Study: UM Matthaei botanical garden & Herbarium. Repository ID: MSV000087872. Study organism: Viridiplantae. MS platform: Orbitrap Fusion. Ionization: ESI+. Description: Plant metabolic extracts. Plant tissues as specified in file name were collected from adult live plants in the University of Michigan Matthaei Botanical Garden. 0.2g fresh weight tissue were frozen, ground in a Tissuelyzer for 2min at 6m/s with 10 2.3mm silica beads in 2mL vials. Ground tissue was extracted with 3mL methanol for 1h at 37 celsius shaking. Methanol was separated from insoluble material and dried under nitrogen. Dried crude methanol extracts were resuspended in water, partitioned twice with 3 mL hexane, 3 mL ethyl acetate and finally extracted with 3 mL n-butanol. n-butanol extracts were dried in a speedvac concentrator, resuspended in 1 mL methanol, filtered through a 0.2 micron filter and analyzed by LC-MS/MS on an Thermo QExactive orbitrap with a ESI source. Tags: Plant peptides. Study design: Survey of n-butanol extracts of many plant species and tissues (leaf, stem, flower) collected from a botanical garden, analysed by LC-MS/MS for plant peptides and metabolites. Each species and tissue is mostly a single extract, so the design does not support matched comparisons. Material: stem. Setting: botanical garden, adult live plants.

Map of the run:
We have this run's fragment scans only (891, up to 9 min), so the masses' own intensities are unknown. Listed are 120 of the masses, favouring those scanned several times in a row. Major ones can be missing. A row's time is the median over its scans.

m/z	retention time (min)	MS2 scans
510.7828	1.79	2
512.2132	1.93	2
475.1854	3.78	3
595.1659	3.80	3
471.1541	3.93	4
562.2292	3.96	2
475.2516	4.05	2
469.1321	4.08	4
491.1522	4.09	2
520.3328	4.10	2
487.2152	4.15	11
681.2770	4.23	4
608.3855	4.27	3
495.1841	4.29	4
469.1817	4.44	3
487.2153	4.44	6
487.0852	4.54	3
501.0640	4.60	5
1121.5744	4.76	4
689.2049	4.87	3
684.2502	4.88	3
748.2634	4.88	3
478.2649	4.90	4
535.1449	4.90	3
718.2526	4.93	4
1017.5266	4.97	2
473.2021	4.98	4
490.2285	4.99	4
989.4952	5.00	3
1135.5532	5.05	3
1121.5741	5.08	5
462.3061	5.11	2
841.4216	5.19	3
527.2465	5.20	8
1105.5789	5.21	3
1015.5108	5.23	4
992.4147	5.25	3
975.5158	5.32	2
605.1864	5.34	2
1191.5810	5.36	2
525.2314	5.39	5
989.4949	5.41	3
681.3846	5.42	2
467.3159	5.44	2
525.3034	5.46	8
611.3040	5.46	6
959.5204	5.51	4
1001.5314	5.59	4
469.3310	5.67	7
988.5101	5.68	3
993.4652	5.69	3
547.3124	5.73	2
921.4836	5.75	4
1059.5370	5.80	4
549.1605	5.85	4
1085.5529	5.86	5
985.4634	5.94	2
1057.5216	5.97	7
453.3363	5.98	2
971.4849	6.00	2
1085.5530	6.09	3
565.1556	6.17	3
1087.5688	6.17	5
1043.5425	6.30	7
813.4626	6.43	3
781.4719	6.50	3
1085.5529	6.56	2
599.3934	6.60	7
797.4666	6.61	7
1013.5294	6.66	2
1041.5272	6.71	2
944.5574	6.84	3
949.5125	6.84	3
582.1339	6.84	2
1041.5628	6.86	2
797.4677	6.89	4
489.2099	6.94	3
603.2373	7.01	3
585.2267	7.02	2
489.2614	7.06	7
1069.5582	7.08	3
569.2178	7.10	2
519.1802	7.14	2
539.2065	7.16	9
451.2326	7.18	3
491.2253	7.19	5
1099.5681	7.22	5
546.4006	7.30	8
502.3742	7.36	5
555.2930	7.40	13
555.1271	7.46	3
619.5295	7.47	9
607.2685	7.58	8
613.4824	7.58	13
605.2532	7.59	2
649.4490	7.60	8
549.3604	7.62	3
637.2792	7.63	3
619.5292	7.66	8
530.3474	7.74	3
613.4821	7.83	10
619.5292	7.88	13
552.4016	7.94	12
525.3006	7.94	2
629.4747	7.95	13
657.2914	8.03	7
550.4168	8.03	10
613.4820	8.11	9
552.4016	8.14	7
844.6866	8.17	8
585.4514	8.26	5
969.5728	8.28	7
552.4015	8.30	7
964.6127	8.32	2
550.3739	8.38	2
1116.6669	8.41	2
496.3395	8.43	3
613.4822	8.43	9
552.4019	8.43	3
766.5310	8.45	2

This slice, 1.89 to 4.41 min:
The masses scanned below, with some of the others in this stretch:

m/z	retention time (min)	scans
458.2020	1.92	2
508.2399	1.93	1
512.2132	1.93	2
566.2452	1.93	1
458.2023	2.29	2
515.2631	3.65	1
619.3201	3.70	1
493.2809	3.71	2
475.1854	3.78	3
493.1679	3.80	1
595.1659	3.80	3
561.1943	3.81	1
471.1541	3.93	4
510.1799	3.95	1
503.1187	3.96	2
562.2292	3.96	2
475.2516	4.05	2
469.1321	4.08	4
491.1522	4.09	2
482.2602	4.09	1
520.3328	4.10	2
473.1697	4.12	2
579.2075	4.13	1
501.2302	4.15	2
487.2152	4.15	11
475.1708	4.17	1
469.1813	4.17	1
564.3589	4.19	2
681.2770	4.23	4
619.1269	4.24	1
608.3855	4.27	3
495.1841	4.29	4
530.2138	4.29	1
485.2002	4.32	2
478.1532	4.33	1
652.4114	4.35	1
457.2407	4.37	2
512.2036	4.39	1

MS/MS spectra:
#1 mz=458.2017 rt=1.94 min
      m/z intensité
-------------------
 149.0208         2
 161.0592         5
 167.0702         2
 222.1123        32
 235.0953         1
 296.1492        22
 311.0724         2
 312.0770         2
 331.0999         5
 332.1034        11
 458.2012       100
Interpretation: Tentative composition C21H32NO10+.
Assigned peaks: 458.2012 precursor; 296.1492 C15H22NO5+; 222.1123 C12H16NO3+; 167.0702 C9H11O3+; 161.0592 C10H9O2+

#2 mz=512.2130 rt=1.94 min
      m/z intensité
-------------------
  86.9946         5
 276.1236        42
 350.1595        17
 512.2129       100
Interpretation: Tentative composition C24H34NO11+.
Assigned peaks: 512.2129 precursor; 350.1595 C18H24NO6+; 276.1236 C15H18NO4+

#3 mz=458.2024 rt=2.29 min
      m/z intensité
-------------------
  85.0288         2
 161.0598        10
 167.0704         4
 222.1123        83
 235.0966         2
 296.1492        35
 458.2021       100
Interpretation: Tentative composition C21H32NO10+.
Assigned peaks: 458.2021 precursor; 296.1492 C15H22NO5+; 222.1123 C12H16NO3+; 167.0704 C9H11O3+; 161.0598 C10H9O2+

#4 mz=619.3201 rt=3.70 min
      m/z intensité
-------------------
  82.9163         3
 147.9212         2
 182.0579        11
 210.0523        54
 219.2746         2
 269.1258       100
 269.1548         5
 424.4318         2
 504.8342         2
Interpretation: Tentative formulas, best first: C30H48N2NaO10+ 0.15.

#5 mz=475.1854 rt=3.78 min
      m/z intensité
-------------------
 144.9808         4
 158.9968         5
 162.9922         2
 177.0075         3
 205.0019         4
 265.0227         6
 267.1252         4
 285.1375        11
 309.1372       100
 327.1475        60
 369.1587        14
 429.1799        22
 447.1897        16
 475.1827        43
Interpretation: Tentative composition C25H28N2NaO6+. Another ion of the same compound would help confirm this.
Assigned peaks: 475.1827 precursor; 447.1897 C24H28N2NaO5+; 429.1799 C24H26N2NaO4+; 327.1475 C20H20N2NaO+; 309.1372 C20H18N2Na+

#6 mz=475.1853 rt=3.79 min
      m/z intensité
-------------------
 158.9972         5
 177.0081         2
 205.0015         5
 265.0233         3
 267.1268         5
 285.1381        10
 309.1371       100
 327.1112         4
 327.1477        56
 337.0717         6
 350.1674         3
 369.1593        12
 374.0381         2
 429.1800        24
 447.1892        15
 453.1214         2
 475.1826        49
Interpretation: Tentative composition C25H28N2NaO6+. Another ion of the same compound would help confirm this.
Assigned peaks: 475.1826 precursor; 447.1892 C24H28N2NaO5+; 429.1800 C24H26N2NaO4+; 337.0717 C19H13O6+; 327.1477 C20H20N2NaO+; 309.1371 C20H18N2Na+; 285.1381 C20H17N2+

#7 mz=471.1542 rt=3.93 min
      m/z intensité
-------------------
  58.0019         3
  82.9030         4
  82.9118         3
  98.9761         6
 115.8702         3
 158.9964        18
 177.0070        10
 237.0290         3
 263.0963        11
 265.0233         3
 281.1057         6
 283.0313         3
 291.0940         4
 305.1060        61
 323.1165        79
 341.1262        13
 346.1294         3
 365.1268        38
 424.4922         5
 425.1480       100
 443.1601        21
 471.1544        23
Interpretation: Precursor loses CO to 443.1601, CH2O2 to 425.1480. Tentative formulas, best first: C18H31O12S+ 0.23; C19H27N4O8S+ 0.14.

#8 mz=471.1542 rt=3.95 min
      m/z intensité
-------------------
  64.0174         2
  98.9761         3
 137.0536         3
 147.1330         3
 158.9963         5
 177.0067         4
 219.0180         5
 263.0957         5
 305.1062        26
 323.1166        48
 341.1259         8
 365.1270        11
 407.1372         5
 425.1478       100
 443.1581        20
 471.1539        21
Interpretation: Precursor loses CO to 443.1581, CH2O2 to 425.1478. Tentative formulas, best first: C18H31O12S+ 0.26; C19H27N4O8S+ 0.19.

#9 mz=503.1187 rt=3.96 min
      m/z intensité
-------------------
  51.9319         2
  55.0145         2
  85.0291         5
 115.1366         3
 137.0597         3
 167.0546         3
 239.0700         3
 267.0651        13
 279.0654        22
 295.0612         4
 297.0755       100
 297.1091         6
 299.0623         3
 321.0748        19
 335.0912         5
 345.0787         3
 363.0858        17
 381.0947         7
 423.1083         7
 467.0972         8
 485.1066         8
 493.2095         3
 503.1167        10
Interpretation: Tentatively O=C(O)CC(=O)OCC1OC(c2c(O)ccc3c(=O)c(-c4ccc(O)cc4)coc23)C(O)C(O)C1O (C24H22O12, [M+H]+).
Assigned peaks: 503.1167 precursor; 485.1066 C24H21O11+; 467.0972 C24H19O10+; 423.1083 C23H19O8+; 363.0858 C21H15O6+; 335.0912 C20H15O5+; 321.0748 C19H13O5+; 297.0755 C17H13O5+; 295.0612 C17H11O5+; 279.0654 C17H11O4+; 267.0651 C16H11O4+; 85.0291 C4H5O2+
Structure candidates for C24H22O12 [M+H]+, most likely first: O=C(O)CC(=O)OCC1OC(c2c(O)ccc3c(=O)c(-c4ccc(O)cc4)coc23)C(O)C(O)C1O, p=50%; none of these, p=50%

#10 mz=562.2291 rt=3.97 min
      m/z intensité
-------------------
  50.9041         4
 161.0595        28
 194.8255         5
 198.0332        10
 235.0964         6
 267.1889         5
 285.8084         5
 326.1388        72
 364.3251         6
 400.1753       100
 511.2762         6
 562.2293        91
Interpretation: Tentative composition C28H36NO11+.
Assigned peaks: 562.2293 precursor; 400.1753 C22H26NO6+; 326.1388 C19H20NO4+; 235.0964 C13H15O4+; 161.0595 C10H9O2+
Structure candidates for C28H35NO11 [M+H]+, most likely first: CCOC(=O)C1Cc2c(OC3OC(CO)C(O)C(O)C3O)c(OC)c3occ4c3c2C(C1)CC1C(=O)NCCC41 (in silico), p=9%; CCOC(=O)CCc1cc2c(C3CNC(=O)C34C=CCC4)coc2c(OC)c1OC1OC(CO)C(O)C(O)C1O (in silico), p=6%; none of these, p=85%

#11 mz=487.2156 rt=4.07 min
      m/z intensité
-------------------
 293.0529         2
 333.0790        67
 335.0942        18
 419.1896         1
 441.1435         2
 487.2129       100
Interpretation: Likely formula C21H36O11 ([M+Na]+, ion C21H36NaO11+). Class: Fatty Acyls.
Assigned peaks: 487.2129 precursor; 335.0942 C11H20NaO10+; 333.0790 C11H18NaO10+
Structure candidates for C21H36O11 [M+Na]+, most likely first: C=CC(C)(CCC=C(C)CO)OC1OC(COC2OCC(O)C(O)C2O)C(O)C(O)C1O, p=8%; C=CC(C)(CCC=C(C)CO)OC1OC(COC2OCC(O)(CO)C2O)C(O)C(O)C1O, p=5%; none of these, p=87%

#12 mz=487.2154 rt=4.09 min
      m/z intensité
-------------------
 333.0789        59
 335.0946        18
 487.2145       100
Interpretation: Tentatively C=CC(C)(CCC=C(C)CO)OC1OC(COC2OCC(O)C(O)C2O)C(O)C(O)C1O or a related isomer (C21H36O11, [M+Na]+). Class: Fatty Acyls.
Assigned peaks: 487.2145 precursor; 335.0946 C11H20NaO10+; 333.0789 C11H18NaO10+
Structure candidates for C21H36O11 [M+Na]+, most likely first: C=CC(C)(CCC=C(C)CO)OC1OC(COC2OCC(O)C(O)C2O)C(O)C(O)C1O, p=17%; none of these, p=83%

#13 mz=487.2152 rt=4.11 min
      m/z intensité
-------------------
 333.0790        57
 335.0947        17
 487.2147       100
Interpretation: Tentatively C=CC(C)(CCC=C(C)CO)OC1OC(COC2OCC(O)C(O)C2O)C(O)C(O)C1O or a related isomer (C21H36O11, [M+Na]+). Class: Fatty Acyls.
Assigned peaks: 487.2147 precursor; 335.0947 C11H20NaO10+; 333.0790 C11H18NaO10+
Structure candidates for C21H36O11 [M+Na]+, most likely first: C=CC(C)(CCC=C(C)CO)OC1OC(COC2OCC(O)C(O)C2O)C(O)C(O)C1O, p=17%; none of these, p=83%

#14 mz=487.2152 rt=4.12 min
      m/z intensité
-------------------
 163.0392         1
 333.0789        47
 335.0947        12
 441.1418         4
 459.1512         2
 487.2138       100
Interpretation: Likely formula C21H36O11 ([M+Na]+, ion C21H36NaO11+). Class: Fatty Acyls.
Assigned peaks: 487.2138 precursor; 335.0947 C11H20NaO10+; 333.0789 C11H18NaO10+
Structure candidates for C21H36O11 [M+Na]+, most likely first: C=CC(C)(CCC=C(C)CO)OC1OC(COC2OCC(O)C(O)C2O)C(O)C(O)C1O, p=8%; C=CC(C)(CCC=C(C)CO)OC1OC(COC2OCC(O)(CO)C2O)C(O)C(O)C1O, p=5%; none of these, p=87%

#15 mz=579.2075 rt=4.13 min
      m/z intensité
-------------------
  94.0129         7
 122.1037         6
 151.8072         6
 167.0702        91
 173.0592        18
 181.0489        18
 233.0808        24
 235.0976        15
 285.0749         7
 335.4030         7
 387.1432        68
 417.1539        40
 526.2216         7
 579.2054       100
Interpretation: Ion formula C28H35O13+; adduct and structure open. Class: Lignan glycosides.
Assigned peaks: 579.2054 precursor; 417.1539 C22H25O8+; 387.1432 C21H23O7+; 285.0749 C16H13O5+; 235.0976 C13H15O4+; 233.0808 C13H13O4+; 181.0489 C9H9O4+; 173.0592 C11H9O2+; 167.0702 C9H11O3+

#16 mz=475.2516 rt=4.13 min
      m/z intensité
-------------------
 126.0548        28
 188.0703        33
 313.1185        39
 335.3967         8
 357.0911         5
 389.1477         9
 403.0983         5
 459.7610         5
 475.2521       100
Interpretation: Tentative composition C21H40NaO10+. Another ion of the same compound would help confirm this. Much of the strong signal is not assigned to this ion.

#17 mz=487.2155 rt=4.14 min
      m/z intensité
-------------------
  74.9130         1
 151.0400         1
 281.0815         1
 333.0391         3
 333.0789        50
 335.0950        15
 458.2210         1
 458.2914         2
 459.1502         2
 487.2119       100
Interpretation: Tentative formulas, best first: C27H35O6S+ 0.13.

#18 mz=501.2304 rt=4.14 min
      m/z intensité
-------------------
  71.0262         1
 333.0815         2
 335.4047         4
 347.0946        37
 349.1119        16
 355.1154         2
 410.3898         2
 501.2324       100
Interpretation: Tentative composition C22H38NaO11+. This scan alone may not settle the call.
Assigned peaks: 501.2324 precursor; 347.0946 C12H20NaO10+; 333.0815 C13H17O10+

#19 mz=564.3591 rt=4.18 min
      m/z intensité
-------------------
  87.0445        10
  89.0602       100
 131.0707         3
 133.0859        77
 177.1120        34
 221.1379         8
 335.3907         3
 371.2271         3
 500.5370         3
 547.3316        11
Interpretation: Putatively dodecaethylene glycol (C24H50O13, [M+NH4]+): OCCOCCOCCOCCOCCOCCOCCOCCOCCOCCOCCOCCO. Compound class: Organic oxygen compounds > Organooxygen compounds.
Assigned peaks: 547.3316 C24H51O13+; 221.1379 C10H21O5+ from *CCOCCOCCOCCOCCO; 177.1120 C8H17O4+ from *CCOCCOCCOCCO; 133.0859 C6H13O3+ from *CCOCCOCCO; 131.0707 C6H11O3+; 89.0602 C4H9O2+ from *CCOCCO; 87.0445 C4H7O2+

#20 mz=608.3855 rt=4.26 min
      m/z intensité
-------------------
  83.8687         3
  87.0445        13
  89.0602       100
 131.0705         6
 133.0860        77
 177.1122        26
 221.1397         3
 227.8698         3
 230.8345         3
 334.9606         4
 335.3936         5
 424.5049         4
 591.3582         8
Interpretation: Level 3: C26H54O14 | [M+NH4]+ | HO-PEG13-OH or isomer | OCCOCCOCCOCCOCCOCCOCCOCCOCCOCCOCCOCCOCCO.
Assigned peaks: 221.1397 C10H21O5+; 177.1122 C8H17O4+; 133.0860 C6H13O3+; 89.0602 C4H9O2+; 87.0445 C4H7O2+

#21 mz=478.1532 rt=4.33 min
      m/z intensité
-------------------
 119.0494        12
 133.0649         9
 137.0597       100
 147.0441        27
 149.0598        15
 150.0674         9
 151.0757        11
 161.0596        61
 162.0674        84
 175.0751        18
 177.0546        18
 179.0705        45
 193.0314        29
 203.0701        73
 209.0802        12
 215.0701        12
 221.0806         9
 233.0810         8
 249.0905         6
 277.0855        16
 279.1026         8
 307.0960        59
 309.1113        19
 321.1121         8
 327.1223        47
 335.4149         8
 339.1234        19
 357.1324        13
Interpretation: Reads as calcium adduct ion (CaC17H32N3O8S+).

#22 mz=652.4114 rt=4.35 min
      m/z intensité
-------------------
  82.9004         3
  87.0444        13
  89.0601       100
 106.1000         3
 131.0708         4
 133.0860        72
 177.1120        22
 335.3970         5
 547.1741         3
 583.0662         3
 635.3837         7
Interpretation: Level 3: C28H58O15 | [M+NH4]+ | HO-PEG14-OH or isomer | OCCOCCOCCOCCOCCOCCOCCOCCOCCOCCOCCOCCOCCOCCO.
Assigned peaks: 177.1120 C8H17O4+; 133.0860 C6H13O3+; 131.0708 C6H11O3+; 89.0601 C4H9O2+; 87.0444 C4H7O2+

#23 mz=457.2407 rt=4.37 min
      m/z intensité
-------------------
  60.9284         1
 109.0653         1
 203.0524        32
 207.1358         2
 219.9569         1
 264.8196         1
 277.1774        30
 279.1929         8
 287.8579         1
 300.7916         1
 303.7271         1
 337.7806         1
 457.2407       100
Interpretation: Likely formula C21H38O9 ([M+Na]+, ion C21H38NaO9+). Class: Prenol lipids.
Assigned peaks: 457.2407 precursor; 279.1929 C15H28NaO3+; 277.1774 C15H26NaO3+; 207.1358 C11H20NaO2+; 203.0524 C6H12NaO6+

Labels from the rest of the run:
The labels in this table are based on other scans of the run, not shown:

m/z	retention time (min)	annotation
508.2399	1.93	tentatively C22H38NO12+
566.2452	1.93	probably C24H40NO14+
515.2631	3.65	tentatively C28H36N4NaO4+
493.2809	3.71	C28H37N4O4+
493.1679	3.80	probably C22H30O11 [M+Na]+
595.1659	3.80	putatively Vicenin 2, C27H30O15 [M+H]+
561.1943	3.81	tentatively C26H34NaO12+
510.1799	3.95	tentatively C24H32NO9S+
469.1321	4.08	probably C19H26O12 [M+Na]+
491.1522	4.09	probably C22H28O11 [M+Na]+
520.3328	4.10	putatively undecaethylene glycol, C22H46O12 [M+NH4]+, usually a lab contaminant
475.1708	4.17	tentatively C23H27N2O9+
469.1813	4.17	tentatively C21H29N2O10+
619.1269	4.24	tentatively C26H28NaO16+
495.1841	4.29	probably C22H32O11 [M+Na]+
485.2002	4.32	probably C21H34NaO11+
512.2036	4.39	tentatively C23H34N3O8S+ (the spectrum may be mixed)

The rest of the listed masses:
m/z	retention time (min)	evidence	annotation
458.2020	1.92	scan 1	tentatively C21H32NO10+
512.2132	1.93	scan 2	tentatively C24H34NO11+
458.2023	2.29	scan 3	tentatively C21H32NO10+
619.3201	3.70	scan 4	not assigned
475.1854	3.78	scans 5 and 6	tentatively C25H28N2NaO6+
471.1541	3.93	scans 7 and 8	not assigned
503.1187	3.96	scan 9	tentatively O=C(O)CC(=O)OCC1OC(c2c(O)ccc3c(=O)c(-c4ccc(O)cc4)coc23)C(O)C(O)C1O, C24H22O12 [M+H]+
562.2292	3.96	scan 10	tentatively C28H36NO11+
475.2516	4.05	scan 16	tentatively C21H40NaO10+ (the spectrum may be mixed)
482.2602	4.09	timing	probably [M+NH4]+ of the molecule that gives 487.2152 (C21H36O11)
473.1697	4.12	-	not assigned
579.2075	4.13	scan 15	C28H35O13+
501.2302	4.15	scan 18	tentatively C22H38NaO11+
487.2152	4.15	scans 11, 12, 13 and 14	tentatively C=CC(C)(CCC=C(C)CO)OC1OC(COC2OCC(O)C(O)C2O)C(O)C(O)C1O or an isomer, C21H36O11 [M+Na]+
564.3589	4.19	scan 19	putatively dodecaethylene glycol, C24H50O13 [M+NH4]+, usually a lab contaminant
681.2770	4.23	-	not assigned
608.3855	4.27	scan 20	tentatively HO-PEG13-OH or an isomer, C26H54O14 [M+NH4]+, usually a lab contaminant
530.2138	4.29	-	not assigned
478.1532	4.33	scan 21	probably a calcium adduct ion
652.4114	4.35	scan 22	tentatively HO-PEG14-OH or an isomer, C28H58O15 [M+NH4]+, usually a lab contaminant
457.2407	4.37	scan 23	probably C21H38O9 [M+Na]+

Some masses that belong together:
- At 4.15 min, 2 masses probably come from one molecule, tentatively C=CC(C)(CCC=C(C)CO)OC1OC(COC2OCC(O)C(O)C2O)C(O)C(O)C1O or an isomer (C21H36O11): 487.2152 [M+Na]+ and 482.2602 [M+NH4]+.